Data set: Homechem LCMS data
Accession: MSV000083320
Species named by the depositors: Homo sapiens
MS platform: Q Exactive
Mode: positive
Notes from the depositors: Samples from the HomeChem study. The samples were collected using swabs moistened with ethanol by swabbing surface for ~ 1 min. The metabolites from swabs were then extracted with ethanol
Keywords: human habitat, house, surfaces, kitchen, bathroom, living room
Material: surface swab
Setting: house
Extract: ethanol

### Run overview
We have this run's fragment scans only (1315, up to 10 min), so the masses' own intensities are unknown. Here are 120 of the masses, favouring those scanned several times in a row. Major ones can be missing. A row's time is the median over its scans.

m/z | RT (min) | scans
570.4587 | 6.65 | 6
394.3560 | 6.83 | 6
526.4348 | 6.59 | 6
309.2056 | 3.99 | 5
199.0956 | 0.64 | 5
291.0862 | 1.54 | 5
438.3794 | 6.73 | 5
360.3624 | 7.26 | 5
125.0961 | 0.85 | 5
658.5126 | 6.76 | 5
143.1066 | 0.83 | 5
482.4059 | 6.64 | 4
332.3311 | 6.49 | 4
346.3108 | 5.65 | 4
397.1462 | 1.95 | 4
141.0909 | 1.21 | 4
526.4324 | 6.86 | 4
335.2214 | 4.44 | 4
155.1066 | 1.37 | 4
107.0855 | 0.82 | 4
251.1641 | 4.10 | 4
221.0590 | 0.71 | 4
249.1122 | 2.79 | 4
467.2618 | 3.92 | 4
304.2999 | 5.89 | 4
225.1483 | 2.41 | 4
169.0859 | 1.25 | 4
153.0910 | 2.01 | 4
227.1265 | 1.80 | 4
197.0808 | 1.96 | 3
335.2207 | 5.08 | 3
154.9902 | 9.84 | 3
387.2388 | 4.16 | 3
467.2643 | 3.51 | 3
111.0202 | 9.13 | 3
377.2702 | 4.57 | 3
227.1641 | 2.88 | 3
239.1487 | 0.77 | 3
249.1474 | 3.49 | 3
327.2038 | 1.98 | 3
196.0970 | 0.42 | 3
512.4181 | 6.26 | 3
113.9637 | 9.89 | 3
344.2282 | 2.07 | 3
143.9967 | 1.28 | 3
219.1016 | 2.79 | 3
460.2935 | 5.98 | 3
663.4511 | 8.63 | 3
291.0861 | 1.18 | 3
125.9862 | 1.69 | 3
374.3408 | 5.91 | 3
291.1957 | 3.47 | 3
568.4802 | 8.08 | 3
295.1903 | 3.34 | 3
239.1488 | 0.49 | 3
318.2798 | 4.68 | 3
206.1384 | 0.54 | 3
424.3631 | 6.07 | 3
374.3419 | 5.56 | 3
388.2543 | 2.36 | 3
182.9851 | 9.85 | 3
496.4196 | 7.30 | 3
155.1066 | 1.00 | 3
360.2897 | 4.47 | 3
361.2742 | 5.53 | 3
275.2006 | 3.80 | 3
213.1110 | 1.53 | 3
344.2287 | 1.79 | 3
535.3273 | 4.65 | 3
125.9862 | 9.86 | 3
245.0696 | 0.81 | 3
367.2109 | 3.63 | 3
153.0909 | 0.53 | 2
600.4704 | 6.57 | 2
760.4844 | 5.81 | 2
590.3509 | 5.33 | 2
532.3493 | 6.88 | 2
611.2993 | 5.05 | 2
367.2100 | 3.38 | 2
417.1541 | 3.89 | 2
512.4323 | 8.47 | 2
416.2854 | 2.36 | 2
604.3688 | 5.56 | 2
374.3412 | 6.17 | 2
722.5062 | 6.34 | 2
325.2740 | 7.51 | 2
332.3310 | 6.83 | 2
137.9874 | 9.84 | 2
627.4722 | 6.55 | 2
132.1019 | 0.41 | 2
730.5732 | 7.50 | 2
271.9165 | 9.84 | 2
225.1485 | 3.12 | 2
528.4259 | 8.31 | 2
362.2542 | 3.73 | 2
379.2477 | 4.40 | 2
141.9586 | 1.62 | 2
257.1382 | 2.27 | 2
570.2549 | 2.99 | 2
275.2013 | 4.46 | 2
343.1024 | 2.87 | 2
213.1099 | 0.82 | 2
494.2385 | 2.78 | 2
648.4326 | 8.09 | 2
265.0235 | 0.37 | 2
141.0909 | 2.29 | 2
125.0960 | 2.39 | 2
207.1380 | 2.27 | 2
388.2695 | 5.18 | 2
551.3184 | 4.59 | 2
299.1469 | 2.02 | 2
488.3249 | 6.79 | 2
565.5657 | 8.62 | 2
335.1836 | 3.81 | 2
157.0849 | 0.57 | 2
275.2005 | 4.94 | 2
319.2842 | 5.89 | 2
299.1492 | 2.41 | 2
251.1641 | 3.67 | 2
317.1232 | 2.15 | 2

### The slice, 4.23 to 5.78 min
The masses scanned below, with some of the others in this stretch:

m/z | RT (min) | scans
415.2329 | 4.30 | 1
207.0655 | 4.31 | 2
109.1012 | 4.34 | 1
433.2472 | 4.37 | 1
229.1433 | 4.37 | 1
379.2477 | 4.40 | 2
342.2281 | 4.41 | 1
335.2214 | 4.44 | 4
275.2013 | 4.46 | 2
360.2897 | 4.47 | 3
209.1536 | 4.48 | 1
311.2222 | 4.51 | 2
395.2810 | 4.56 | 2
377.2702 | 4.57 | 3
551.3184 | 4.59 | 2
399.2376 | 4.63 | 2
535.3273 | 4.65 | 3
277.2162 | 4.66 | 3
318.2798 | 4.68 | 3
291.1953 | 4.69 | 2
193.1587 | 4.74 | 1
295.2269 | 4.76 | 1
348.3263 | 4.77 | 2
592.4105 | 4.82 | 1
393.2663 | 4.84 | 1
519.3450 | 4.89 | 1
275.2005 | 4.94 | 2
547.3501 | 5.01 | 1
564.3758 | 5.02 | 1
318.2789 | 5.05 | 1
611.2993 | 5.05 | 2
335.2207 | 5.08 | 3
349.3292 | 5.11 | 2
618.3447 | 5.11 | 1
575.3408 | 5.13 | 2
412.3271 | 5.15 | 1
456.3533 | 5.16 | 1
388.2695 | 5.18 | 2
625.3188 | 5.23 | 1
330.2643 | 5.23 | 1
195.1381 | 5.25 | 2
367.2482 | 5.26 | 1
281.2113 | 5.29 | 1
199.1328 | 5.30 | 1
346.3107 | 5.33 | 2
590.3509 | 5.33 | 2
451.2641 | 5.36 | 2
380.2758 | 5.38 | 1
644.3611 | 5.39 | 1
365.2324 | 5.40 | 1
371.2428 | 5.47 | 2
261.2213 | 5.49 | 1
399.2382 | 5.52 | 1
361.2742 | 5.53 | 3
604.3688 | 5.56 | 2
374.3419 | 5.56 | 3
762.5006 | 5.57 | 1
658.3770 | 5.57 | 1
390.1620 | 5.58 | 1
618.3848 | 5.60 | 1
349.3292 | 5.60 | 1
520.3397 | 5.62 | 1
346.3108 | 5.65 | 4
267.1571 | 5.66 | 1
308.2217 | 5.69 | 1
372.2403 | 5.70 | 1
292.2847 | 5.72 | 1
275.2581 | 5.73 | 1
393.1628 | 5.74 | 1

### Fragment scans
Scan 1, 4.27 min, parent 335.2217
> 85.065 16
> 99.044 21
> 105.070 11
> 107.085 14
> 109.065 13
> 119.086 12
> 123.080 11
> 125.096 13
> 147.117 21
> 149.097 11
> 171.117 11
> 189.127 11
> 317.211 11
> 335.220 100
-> Composition C20H31O4+; not identified further.
Peak assignments:
m/z 335.220 C20H31O4+ (precursor)
m/z 317.211 C20H29O3+ (H2O lost)
m/z 189.127 C13H17O+ (C7H14O3 lost)
m/z 171.117 C13H15+ (C7H16O4 lost)
m/z 149.097 C10H13O+ (C10H18O3 lost)
m/z 147.117 C11H15+ (C9H16O4 lost)
m/z 125.096 C8H13O+
m/z 123.080 C8H11O+
m/z 119.086 C9H11+
m/z 109.065 C7H9O+
m/z 107.085 C8H11+
m/z 105.070 C8H9+
m/z 99.044 C5H7O2+
m/z 85.065 C5H9O+

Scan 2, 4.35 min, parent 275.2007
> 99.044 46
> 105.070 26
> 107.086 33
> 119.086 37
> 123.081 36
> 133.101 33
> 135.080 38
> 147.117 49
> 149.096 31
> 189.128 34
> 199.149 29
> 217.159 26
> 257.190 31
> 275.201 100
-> Composition C18H27O2+; not identified further.
Peak assignments:
m/z 275.201 C18H27O2+ (precursor)
m/z 257.190 C18H25O+ (H2O lost)
m/z 217.159 C15H21O+ (C3H6O lost)
m/z 199.149 C15H19+ (C3H8O2 lost)
m/z 189.128 C13H17O+ (C5H10O lost)
m/z 149.096 C10H13O+ (C8H14O lost)
m/z 147.117 C11H15+ (C7H12O2 lost)
m/z 135.080 C9H11O+ (C9H16O lost)
m/z 133.101 C10H13+ (C8H14O2 lost)
m/z 123.081 C8H11O+ (C10H16O lost)
m/z 119.086 C9H11+ (C9H16O2 lost)
m/z 107.086 C8H11+ (C10H16O2 lost)
m/z 105.070 C8H9+ (C10H18O2 lost)
m/z 99.044 C5H7O2+ (C13H20 lost)

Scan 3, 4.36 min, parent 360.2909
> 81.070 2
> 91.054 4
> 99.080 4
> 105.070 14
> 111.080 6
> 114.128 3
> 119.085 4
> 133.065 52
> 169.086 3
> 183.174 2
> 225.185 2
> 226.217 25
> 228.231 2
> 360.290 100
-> Composition C23H38NO2+; not identified further.
Peak assignments:
m/z 360.290 C23H38NO2+ (precursor)
m/z 226.217 C14H28NO+ (C9H10O lost)
m/z 183.174 C12H23O+ (C11H15NO lost)
m/z 133.065 C9H9O+
m/z 119.085 C9H11+
m/z 114.128 C7H16N+
m/z 111.080 C7H11O+
m/z 105.070 C8H9+
m/z 99.080 C6H11O+
m/z 91.054 C7H7+

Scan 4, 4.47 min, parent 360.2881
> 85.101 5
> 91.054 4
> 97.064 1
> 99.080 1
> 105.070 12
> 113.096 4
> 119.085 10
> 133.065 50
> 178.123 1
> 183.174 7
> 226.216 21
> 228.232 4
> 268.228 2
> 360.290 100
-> Composition C23H38NO2+; not identified further. Likely class: Organooxygen compounds.
Peak assignments:
m/z 360.290 C23H38NO2+ (precursor)
m/z 228.232 C14H30NO+ (C9H8O lost)
m/z 226.216 C14H28NO+ (C9H10O lost)
m/z 183.174 C12H23O+ (C11H15NO lost)
m/z 133.065 C9H9O+
m/z 119.085 C9H11+
m/z 113.096 C7H13O+
m/z 105.070 C8H9+
m/z 91.054 C7H7+
m/z 85.101 C6H13+

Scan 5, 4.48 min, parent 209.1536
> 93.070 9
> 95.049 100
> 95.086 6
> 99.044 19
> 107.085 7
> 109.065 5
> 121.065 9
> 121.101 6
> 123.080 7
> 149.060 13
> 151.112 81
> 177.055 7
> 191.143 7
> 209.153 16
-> Composition C13H21O2+; not identified further.
Peak assignments:
m/z 209.153 C13H21O2+ (precursor)
m/z 191.143 C13H19O+ (H2O lost)
m/z 151.112 C10H15O+ (C3H6O lost)
m/z 123.080 C8H11O+ (C5H10O lost)
m/z 121.101 C9H13+ (C4H8O2 lost)
m/z 121.065 C8H9O+ (C5H12O lost)
m/z 109.065 C7H9O+ (C6H12O lost)
m/z 107.085 C8H11+ (C5H10O2 lost)
m/z 99.044 C5H7O2+ (C8H14 lost)
m/z 95.086 C7H11+ (C6H10O2 lost)
m/z 95.049 C6H7O+ (C7H14O lost)
m/z 93.070 C7H9+ (C6H12O2 lost)

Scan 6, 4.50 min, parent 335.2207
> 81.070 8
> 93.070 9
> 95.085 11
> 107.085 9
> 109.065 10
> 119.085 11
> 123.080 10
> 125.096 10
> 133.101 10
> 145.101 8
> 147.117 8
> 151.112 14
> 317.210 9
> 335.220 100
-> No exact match. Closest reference: FA 18:2;O3 ([M+H-2H2O]+ 293.2111), shifted by +42.0106 (+C2H2O). Ion formula C20H31O4+. The formula is firmer than the structure.
Peak assignments:
m/z 335.220 C20H31O4+ (precursor)
m/z 317.210 C20H29O3+ (H2O lost)
m/z 151.112 C10H15O+ (C10H16O3 lost)
m/z 147.117 C11H15+ (C9H16O4 lost)
m/z 145.101 C11H13+ (C9H18O4 lost)
m/z 133.101 C10H13+
m/z 125.096 C8H13O+
m/z 123.080 C8H11O+
m/z 119.085 C9H11+
m/z 109.065 C7H9O+
m/z 107.085 C8H11+
m/z 95.085 C7H11+
m/z 93.070 C7H9+
m/z 81.070 C6H9+

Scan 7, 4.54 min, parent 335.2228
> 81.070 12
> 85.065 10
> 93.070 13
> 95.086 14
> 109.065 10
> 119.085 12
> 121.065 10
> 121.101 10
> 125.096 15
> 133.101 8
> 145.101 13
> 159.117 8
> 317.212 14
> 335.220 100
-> Composition C20H31O4+; not identified further.
Peak assignments:
m/z 335.220 C20H31O4+ (precursor)
m/z 317.212 C20H29O3+ (H2O lost)
m/z 159.117 C12H15+ (C8H16O4 lost)
m/z 145.101 C11H13+ (C9H18O4 lost)
m/z 133.101 C10H13+
m/z 125.096 C8H13O+
m/z 121.101 C9H13+
m/z 121.065 C8H9O+
m/z 119.085 C9H11+
m/z 109.065 C7H9O+
m/z 95.086 C7H11+
m/z 93.070 C7H9+
m/z 85.065 C5H9O+
m/z 81.070 C6H9+

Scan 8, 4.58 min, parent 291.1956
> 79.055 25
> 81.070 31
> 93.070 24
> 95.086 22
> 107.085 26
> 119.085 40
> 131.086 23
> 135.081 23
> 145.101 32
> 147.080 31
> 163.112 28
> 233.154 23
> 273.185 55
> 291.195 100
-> Composition C18H27O3+; not identified further.
Peak assignments:
m/z 291.195 C18H27O3+ (precursor)
m/z 273.185 C18H25O2+ (H2O lost)
m/z 233.154 C15H21O2+ (C3H6O lost)
m/z 163.112 C11H15O+ (C7H12O2 lost)
m/z 147.080 C10H11O+ (C8H16O2 lost)
m/z 145.101 C11H13+ (C7H14O3 lost)
m/z 135.081 C9H11O+ (C9H16O2 lost)
m/z 131.086 C10H11+ (C8H16O3 lost)
m/z 119.085 C9H11+ (C9H16O3 lost)
m/z 107.085 C8H11+ (C10H16O3 lost)
m/z 95.086 C7H11+ (C11H16O3 lost)
m/z 93.070 C7H9+ (C11H18O3 lost)
m/z 81.070 C6H9+
m/z 79.055 C6H7+

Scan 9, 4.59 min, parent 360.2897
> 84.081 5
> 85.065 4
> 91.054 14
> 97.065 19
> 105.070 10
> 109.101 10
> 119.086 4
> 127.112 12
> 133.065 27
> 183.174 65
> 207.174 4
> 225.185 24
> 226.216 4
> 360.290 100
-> Composition C23H38NO2+; not identified further.
Peak assignments:
m/z 360.290 C23H38NO2+ (precursor)
m/z 226.216 C14H28NO+ (C9H10O lost)
m/z 225.185 C14H25O2+ (C9H13N lost)
m/z 207.174 C14H23O+ (C9H15NO lost)
m/z 183.174 C12H23O+ (C11H15NO lost)
m/z 133.065 C9H9O+
m/z 127.112 C8H15O+
m/z 119.086 C9H11+
m/z 109.101 C8H13+
m/z 105.070 C8H9+
m/z 97.065 C6H9O+
m/z 91.054 C7H7+
m/z 85.065 C5H9O+
m/z 84.081 C5H10N+

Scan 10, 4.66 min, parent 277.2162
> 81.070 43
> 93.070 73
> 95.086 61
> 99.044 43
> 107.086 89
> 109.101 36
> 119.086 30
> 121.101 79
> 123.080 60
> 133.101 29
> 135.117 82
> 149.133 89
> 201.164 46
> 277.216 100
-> Composition C18H29O2+; not identified further. Likely class: Prenol lipids.
Peak assignments:
m/z 277.216 C18H29O2+ (precursor)
m/z 201.164 C15H21+ (C3H8O2 lost)
m/z 149.133 C11H17+ (C7H12O2 lost)
m/z 135.117 C10H15+ (C8H14O2 lost)
m/z 133.101 C10H13+ (C8H16O2 lost)
m/z 123.080 C8H11O+ (C10H18O lost)
m/z 121.101 C9H13+ (C9H16O2 lost)
m/z 119.086 C9H11+ (C9H18O2 lost)
m/z 109.101 C8H13+ (C10H16O2 lost)
m/z 107.086 C8H11+ (C10H18O2 lost)
m/z 99.044 C5H7O2+ (C13H22 lost)
m/z 95.086 C7H11+ (C11H18O2 lost)
m/z 93.070 C7H9+ (C11H20O2 lost)
m/z 81.070 C6H9+ (C12H20O2 lost)

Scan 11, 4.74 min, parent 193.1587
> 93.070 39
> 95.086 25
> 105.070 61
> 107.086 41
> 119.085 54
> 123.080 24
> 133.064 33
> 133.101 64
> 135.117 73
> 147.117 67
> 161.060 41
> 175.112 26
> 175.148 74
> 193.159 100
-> Composition C13H21O+; not identified further.
Peak assignments:
m/z 193.159 C13H21O+ (precursor)
m/z 175.148 C13H19+ (H2O lost)
m/z 147.117 C11H15+ (C2H6O lost)
m/z 135.117 C10H15+ (C3H6O lost)
m/z 133.101 C10H13+ (C3H8O lost)
m/z 123.080 C8H11O+ (C5H10 lost)
m/z 119.085 C9H11+ (C4H10O lost)
m/z 107.086 C8H11+ (C5H10O lost)
m/z 105.070 C8H9+ (C5H12O lost)
m/z 95.086 C7H11+ (C6H10O lost)
m/z 93.070 C7H9+ (C6H12O lost)

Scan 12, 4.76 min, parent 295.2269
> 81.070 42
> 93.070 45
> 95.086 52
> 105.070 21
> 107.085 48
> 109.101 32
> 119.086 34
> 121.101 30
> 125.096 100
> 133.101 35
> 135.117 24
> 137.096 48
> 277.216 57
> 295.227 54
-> C18H31O3+; most likely C18H30O3 as [M+H]+. No structure assigned.
Peak assignments:
m/z 295.227 C18H31O3+ (precursor)
m/z 277.216 C18H29O2+ (H2O lost)
m/z 137.096 C9H13O+ (C9H18O2 lost)
m/z 135.117 C10H15+ (C8H16O3 lost)
m/z 133.101 C10H13+ (C8H18O3 lost)
m/z 125.096 C8H13O+ (C10H18O2 lost)
m/z 121.101 C9H13+ (C9H18O3 lost)
m/z 119.086 C9H11+ (C9H20O3 lost)
m/z 109.101 C8H13+ (C10H18O3 lost)
m/z 107.085 C8H11+ (C10H20O3 lost)
m/z 105.070 C8H9+ (C10H22O3 lost)
m/z 95.086 C7H11+
m/z 93.070 C7H9+
m/z 81.070 C6H9+

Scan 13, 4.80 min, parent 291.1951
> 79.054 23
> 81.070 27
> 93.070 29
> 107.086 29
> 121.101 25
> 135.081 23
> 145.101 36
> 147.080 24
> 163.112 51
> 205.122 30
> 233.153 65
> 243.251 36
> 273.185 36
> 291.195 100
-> Composition C18H27O3+; not identified further.
Peak assignments:
m/z 291.195 C18H27O3+ (precursor)
m/z 273.185 C18H25O2+ (H2O lost)
m/z 233.153 C15H21O2+ (C3H6O lost)
m/z 205.122 C13H17O2+ (C5H10O lost)
m/z 163.112 C11H15O+ (C7H12O2 lost)
m/z 147.080 C10H11O+ (C8H16O2 lost)
m/z 145.101 C11H13+ (C7H14O3 lost)
m/z 135.081 C9H11O+ (C9H16O2 lost)
m/z 121.101 C9H13+ (C9H14O3 lost)
m/z 107.086 C8H11+ (C10H16O3 lost)
m/z 93.070 C7H9+ (C11H18O3 lost)
m/z 81.070 C6H9+
m/z 79.054 C6H7+

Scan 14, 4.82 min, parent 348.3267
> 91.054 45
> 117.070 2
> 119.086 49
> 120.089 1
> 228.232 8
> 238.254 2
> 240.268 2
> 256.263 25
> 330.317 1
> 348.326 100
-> Composition C23H42NO+; not identified further. Likely class: Benzene and substituted derivatives.
Peak assignments:
m/z 348.326 C23H42NO+ (precursor)
m/z 256.263 C16H34NO+ (C7H8 lost)
m/z 228.232 C14H30NO+ (C9H12 lost)
m/z 119.086 C9H11+
m/z 91.054 C7H7+

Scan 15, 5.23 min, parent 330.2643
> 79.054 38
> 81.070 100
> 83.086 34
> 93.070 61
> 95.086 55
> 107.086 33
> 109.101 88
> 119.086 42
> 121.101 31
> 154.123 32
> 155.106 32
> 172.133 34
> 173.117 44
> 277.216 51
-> Composition C18H36NO4+; not identified further.
Peak assignments:
m/z 277.216 C18H29O2+ (2 H2O + NH3 lost)
m/z 173.117 C9H17O3+ (C9H19NO lost)
m/z 172.133 C9H18NO2+ (C9H18O2 lost)
m/z 155.106 C9H15O2+ (C9H21NO2 lost)
m/z 154.123 C9H16NO+ (C9H20O3 lost)
m/z 121.101 C9H13+
m/z 119.086 C9H11+
m/z 109.101 C8H13+
m/z 107.086 C8H11+
m/z 95.086 C7H11+
m/z 93.070 C7H9+
m/z 83.086 C6H11+
m/z 81.070 C6H9+
m/z 79.054 C6H7+

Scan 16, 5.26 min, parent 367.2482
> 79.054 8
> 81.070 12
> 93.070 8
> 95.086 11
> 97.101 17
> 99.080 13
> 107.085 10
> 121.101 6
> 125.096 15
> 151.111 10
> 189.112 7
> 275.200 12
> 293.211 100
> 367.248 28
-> Best ion formula, uncertain: C21H35O5+.
Peak assignments:
m/z 367.248 C21H35O5+ (precursor)
m/z 293.211 C18H29O3+ (C3H6O2 lost)
m/z 275.200 C18H27O2+ (C3H8O3 lost)
m/z 189.112 C9H17O4+ (C12H18O lost)
m/z 151.111 C10H15O+
m/z 125.096 C8H13O+
m/z 121.101 C9H13+
m/z 107.085 C8H11+
m/z 99.080 C6H11O+
m/z 97.101 C7H13+
m/z 95.086 C7H11+
m/z 93.070 C7H9+
m/z 81.070 C6H9+
m/z 79.054 C6H7+

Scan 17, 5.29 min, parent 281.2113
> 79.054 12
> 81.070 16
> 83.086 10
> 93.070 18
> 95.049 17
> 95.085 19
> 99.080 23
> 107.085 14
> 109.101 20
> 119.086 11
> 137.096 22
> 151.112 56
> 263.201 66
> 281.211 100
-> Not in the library, but it fragments like FA 18:2;O offset by -16.0313 = -CH4. That gives C17H28O3 ([M+H]+). Treat the relationship as a lead only.
Peak assignments:
m/z 281.211 C17H29O3+ (precursor)
m/z 263.201 C17H27O2+ (H2O lost)
m/z 151.112 C10H15O+ (C7H14O2 lost)
m/z 137.096 C9H13O+ (C8H16O2 lost)
m/z 119.086 C9H11+ (C8H18O3 lost)
m/z 109.101 C8H13+ (C9H16O3 lost)
m/z 107.085 C8H11+ (C9H18O3 lost)
m/z 99.080 C6H11O+ (C11H18O2 lost)
m/z 95.085 C7H11+ (C10H18O3 lost)
m/z 95.049 C6H7O+ (C11H22O2 lost)
m/z 93.070 C7H9+ (C10H20O3 lost)
m/z 83.086 C6H11+ (C11H18O3 lost)
m/z 81.070 C6H9+
m/z 79.054 C6H7+

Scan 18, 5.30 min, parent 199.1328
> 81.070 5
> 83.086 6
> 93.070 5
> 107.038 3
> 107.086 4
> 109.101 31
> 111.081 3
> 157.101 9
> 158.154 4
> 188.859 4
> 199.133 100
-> Composition C11H19O3+; not identified further.
Peak assignments:
m/z 199.133 C11H19O3+ (precursor)
m/z 111.081 C7H11O+ (C4H8O2 lost)
m/z 109.101 C8H13+ (C3H6O3 lost)
m/z 107.086 C8H11+ (C3H8O3 lost)
m/z 93.070 C7H9+ (C4H10O3 lost)
m/z 83.086 C6H11+ (C5H8O3 lost)
m/z 81.070 C6H9+ (C5H10O3 lost)

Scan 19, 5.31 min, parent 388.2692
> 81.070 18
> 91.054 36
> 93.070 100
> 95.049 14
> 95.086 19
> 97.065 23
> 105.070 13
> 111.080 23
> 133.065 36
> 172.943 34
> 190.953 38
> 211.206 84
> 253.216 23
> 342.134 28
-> Composition C20H38NO6+; not identified further.
Peak assignments:
m/z 253.216 C16H29O2+ (C4H9NO4 lost)
m/z 211.206 C14H27O+ (C6H11NO5 lost)
m/z 133.065 C9H9O+
m/z 111.080 C7H11O+
m/z 105.070 C8H9+
m/z 97.065 C6H9O+
m/z 95.086 C7H11+
m/z 95.049 C6H7O+
m/z 93.070 C7H9+
m/z 91.054 C7H7+
m/z 81.070 C6H9+

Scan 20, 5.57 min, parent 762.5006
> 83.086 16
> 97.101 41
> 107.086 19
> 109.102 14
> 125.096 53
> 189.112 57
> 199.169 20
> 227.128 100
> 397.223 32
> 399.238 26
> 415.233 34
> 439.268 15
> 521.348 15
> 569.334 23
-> C39H72NO13+; most likely C39H68O13 as [M+NH4]+. No structure assigned.
Peak assignments:
m/z 439.268 C24H39O7+
m/z 415.233 C21H35O8+
m/z 399.238 C21H35O7+
m/z 397.223 C21H33O7+
m/z 227.128 C12H19O4+
m/z 199.169 C12H23O2+
m/z 189.112 C9H17O4+
m/z 125.096 C8H13O+
m/z 109.102 C8H13+
m/z 107.086 C8H11+
m/z 97.101 C7H13+
m/z 83.086 C6H11+

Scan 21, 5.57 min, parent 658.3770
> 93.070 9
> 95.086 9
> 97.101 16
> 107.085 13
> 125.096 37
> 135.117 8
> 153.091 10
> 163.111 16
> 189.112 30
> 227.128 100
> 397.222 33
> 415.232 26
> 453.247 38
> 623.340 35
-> Best ion formula, uncertain: C33H56NO12+. A better scan would help confirm this.
Peak assignments:
m/z 453.247 C24H37O8+
m/z 415.232 C21H35O8+
m/z 397.222 C21H33O7+
m/z 227.128 C12H19O4+
m/z 189.112 C9H17O4+
m/z 163.111 C11H15O+
m/z 153.091 C9H13O2+
m/z 135.117 C10H15+
m/z 125.096 C8H13O+
m/z 107.085 C8H11+
m/z 97.101 C7H13+
m/z 95.086 C7H11+
m/z 93.070 C7H9+

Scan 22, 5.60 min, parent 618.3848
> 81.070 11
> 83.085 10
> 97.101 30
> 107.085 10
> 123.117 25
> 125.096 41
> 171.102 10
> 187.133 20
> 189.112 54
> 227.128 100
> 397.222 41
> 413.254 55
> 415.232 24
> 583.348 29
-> Best ion formula, uncertain: C31H56NO11+.
Peak assignments:
m/z 583.348 C31H51O10+ (H2O + NH3 lost)
m/z 415.232 C21H35O8+
m/z 413.254 C22H37O7+
m/z 397.222 C21H33O7+
m/z 227.128 C12H19O4+
m/z 189.112 C9H17O4+
m/z 187.133 C10H19O3+
m/z 171.102 C9H15O3+
m/z 125.096 C8H13O+
m/z 123.117 C9H15+
m/z 107.085 C8H11+
m/z 97.101 C7H13+
m/z 83.085 C6H11+
m/z 81.070 C6H9+

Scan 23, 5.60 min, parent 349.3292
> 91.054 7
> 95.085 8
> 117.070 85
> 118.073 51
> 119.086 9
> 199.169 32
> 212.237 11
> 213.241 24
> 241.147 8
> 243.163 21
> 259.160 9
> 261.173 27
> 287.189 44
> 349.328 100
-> Best ion formula, uncertain: C23H42NO+. What was isolated is the M+1 isotope of that ion.

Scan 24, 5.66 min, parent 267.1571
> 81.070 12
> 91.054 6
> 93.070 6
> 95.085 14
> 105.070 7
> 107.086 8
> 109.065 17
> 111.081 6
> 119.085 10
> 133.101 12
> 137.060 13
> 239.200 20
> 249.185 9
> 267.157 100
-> Composition C13H24NaO4+; not identified further. Likely class: Fatty Acyls. Another ion of the same compound would help confirm this.
Peak assignments:
m/z 267.157 C13H24NaO4+ (precursor)
m/z 137.060 C8H9O2+
m/z 133.101 C10H13+
m/z 119.085 C9H11+
m/z 111.081 C7H11O+ (C6H13NaO3 lost)
m/z 109.065 C7H9O+
m/z 107.086 C8H11+
m/z 105.070 C8H9+
m/z 95.085 C7H11+ (C6H13NaO4 lost)
m/z 93.070 C7H9+
m/z 91.054 C7H7+
m/z 81.070 C6H9+ (C7H15NaO4 lost)

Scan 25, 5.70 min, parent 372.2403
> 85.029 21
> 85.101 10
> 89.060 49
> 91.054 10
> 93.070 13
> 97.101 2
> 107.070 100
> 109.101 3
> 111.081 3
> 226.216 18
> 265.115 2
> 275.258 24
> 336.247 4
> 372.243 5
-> [M+NH4]+ of C16H34O6S; a weak lead is 2-(2-dodecoxyethoxy)ethyl hydrogen sulfate, CCCCCCCCCCCCOCCOCCOS(=O)(=O)O or something close to it.
Peak assignments:
m/z 372.243 C16H38NO6S+ (precursor)
m/z 275.258 C16H35O3+ (H3NO3S lost)
m/z 226.216 C14H28NO+
m/z 107.070 C4H11O3+
m/z 93.070 C7H9+
m/z 91.054 C7H7+
m/z 89.060 C4H9O2+
m/z 85.101 C6H13+
m/z 85.029 C4H5O2+

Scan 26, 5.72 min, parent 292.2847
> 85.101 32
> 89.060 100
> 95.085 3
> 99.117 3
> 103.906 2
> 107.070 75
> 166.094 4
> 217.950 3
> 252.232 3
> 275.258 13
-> [M+NH4]+ of C16H34O3; a weak lead is 2-(2-dodecoxyethoxy)ethanol, CCCCCCCCCCCCOCCOCCO or something close to it. Likely class: Organooxygen compounds.
Peak assignments:
m/z 275.258 C16H35O3+ (NH3 lost)
m/z 107.070 C4H11O3+ (C12H27N lost)
m/z 85.101 C6H13+

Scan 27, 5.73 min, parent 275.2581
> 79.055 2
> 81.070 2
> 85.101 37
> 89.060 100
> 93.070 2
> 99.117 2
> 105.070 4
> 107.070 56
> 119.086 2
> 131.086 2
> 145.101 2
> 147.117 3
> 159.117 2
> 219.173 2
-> Appears at about the same time as scan 26, and the two masses fit one molecule, C16H34O3, as [M+NH4]+ there and [M+H]+ here. [M+H]+ of C16H34O3; a weak lead is 2-(2-dodecoxyethoxy)ethanol, CCCCCCCCCCCCOCCOCCO or something close to it. Likely class: Organooxygen compounds.
Candidates for C16H34O3 [M+H]+, with the chance of each:
2-(2-dodecoxyethoxy)ethanol, CCCCCCCCCCCCOCCOCCO (44%)
something else (56%)
Peak assignments:
m/z 107.070 C4H11O3+ (C12H24 lost)
m/z 85.101 C6H13+ (C10H22O3 lost)

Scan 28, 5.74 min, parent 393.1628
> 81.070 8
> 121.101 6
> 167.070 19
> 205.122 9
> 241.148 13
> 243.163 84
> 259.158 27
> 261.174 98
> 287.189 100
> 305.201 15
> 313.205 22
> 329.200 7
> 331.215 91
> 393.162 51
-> Neutral losses: SO3 to 313.205. Small ions: 121.101 C9H13+, 81.070 C6H9+. No formula scored well. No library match.

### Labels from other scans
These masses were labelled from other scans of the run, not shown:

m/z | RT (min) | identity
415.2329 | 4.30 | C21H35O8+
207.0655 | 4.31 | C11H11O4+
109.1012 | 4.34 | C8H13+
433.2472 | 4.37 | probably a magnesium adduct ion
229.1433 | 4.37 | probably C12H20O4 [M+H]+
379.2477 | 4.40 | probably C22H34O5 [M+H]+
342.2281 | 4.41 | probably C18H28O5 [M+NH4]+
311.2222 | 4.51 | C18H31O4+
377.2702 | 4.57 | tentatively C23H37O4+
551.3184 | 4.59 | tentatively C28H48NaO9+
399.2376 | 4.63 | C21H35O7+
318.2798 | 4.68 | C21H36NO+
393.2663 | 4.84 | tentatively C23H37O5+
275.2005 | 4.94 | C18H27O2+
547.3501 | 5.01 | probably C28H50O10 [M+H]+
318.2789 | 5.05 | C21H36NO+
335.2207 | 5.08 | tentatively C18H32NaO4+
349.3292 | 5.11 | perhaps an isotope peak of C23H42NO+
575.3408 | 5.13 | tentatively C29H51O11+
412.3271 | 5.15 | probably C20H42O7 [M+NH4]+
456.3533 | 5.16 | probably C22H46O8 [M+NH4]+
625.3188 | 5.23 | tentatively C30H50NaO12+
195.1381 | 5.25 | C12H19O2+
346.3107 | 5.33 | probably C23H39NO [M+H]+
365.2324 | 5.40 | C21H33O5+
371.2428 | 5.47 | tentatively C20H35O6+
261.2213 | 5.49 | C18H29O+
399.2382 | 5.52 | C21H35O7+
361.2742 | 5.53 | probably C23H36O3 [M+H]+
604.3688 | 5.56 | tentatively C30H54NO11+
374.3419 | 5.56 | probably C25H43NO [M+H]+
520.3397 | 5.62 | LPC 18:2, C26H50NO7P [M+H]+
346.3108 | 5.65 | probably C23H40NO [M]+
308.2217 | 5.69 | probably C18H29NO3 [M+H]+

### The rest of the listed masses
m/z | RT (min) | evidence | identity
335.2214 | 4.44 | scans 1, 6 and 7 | C20H31O4+
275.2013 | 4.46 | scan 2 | C18H27O2+
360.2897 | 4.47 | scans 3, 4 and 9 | C23H38NO2+
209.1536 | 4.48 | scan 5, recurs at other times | C13H21O2+ (perhaps background, or a peak's tail)
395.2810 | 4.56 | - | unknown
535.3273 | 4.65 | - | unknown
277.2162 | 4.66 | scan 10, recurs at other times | C18H29O2+ (perhaps background, or a peak's tail)
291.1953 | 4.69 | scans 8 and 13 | C18H27O3+
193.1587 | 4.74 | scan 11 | C13H21O+
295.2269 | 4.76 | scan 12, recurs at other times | probably C18H30O3 [M+H]+ (perhaps background, or a peak's tail)
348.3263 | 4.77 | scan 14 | C23H42NO+
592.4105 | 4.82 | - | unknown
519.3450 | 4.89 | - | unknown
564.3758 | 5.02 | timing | probably [M+NH4]+ of the molecule that gives 547.3501 (C28H50O10)
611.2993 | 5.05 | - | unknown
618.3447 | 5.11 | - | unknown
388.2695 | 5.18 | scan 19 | C20H38NO6+
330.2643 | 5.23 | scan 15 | C18H36NO4+
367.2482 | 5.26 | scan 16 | tentatively C21H35O5+
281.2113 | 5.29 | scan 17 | probably C17H28O3 [M+H]+
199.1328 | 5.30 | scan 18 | C11H19O3+
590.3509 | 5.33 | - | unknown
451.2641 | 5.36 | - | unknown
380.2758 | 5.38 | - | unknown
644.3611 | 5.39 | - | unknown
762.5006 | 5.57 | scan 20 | probably C39H68O13 [M+NH4]+
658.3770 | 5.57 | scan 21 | tentatively C33H56NO12+
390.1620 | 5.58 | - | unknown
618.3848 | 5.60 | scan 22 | tentatively C31H56NO11+
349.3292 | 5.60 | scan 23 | perhaps an isotope peak of C23H42NO+
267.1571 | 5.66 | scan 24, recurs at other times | probably C13H24NaO4+ (perhaps background, or a peak's tail)
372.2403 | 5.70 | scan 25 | tentatively 2-(2-dodecoxyethoxy)ethyl hydrogen sulfate or an isomer, C16H34O6S [M+NH4]+, usually a lab contaminant
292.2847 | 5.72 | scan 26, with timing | probably [M+NH4]+ of the molecule that gives 275.2581 (tentatively 2-(2-dodecoxyethoxy)ethanol or an isomer), usually a lab contaminant
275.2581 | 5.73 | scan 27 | tentatively 2-(2-dodecoxyethoxy)ethanol or an isomer, C16H34O3 [M+H]+, usually a lab contaminant
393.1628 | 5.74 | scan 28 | unknown

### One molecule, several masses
- At 5.01 min, 2 masses probably come from one molecule, C28H50O10: 547.3501 [M+H]+ and 564.3758 [M+NH4]+.
- At 5.73 min, 2 masses probably come from one molecule, tentatively 2-(2-dodecoxyethoxy)ethanol or an isomer (C16H34O3), usually a lab contaminant: 275.2581 [M+H]+ and 292.2847 [M+NH4]+.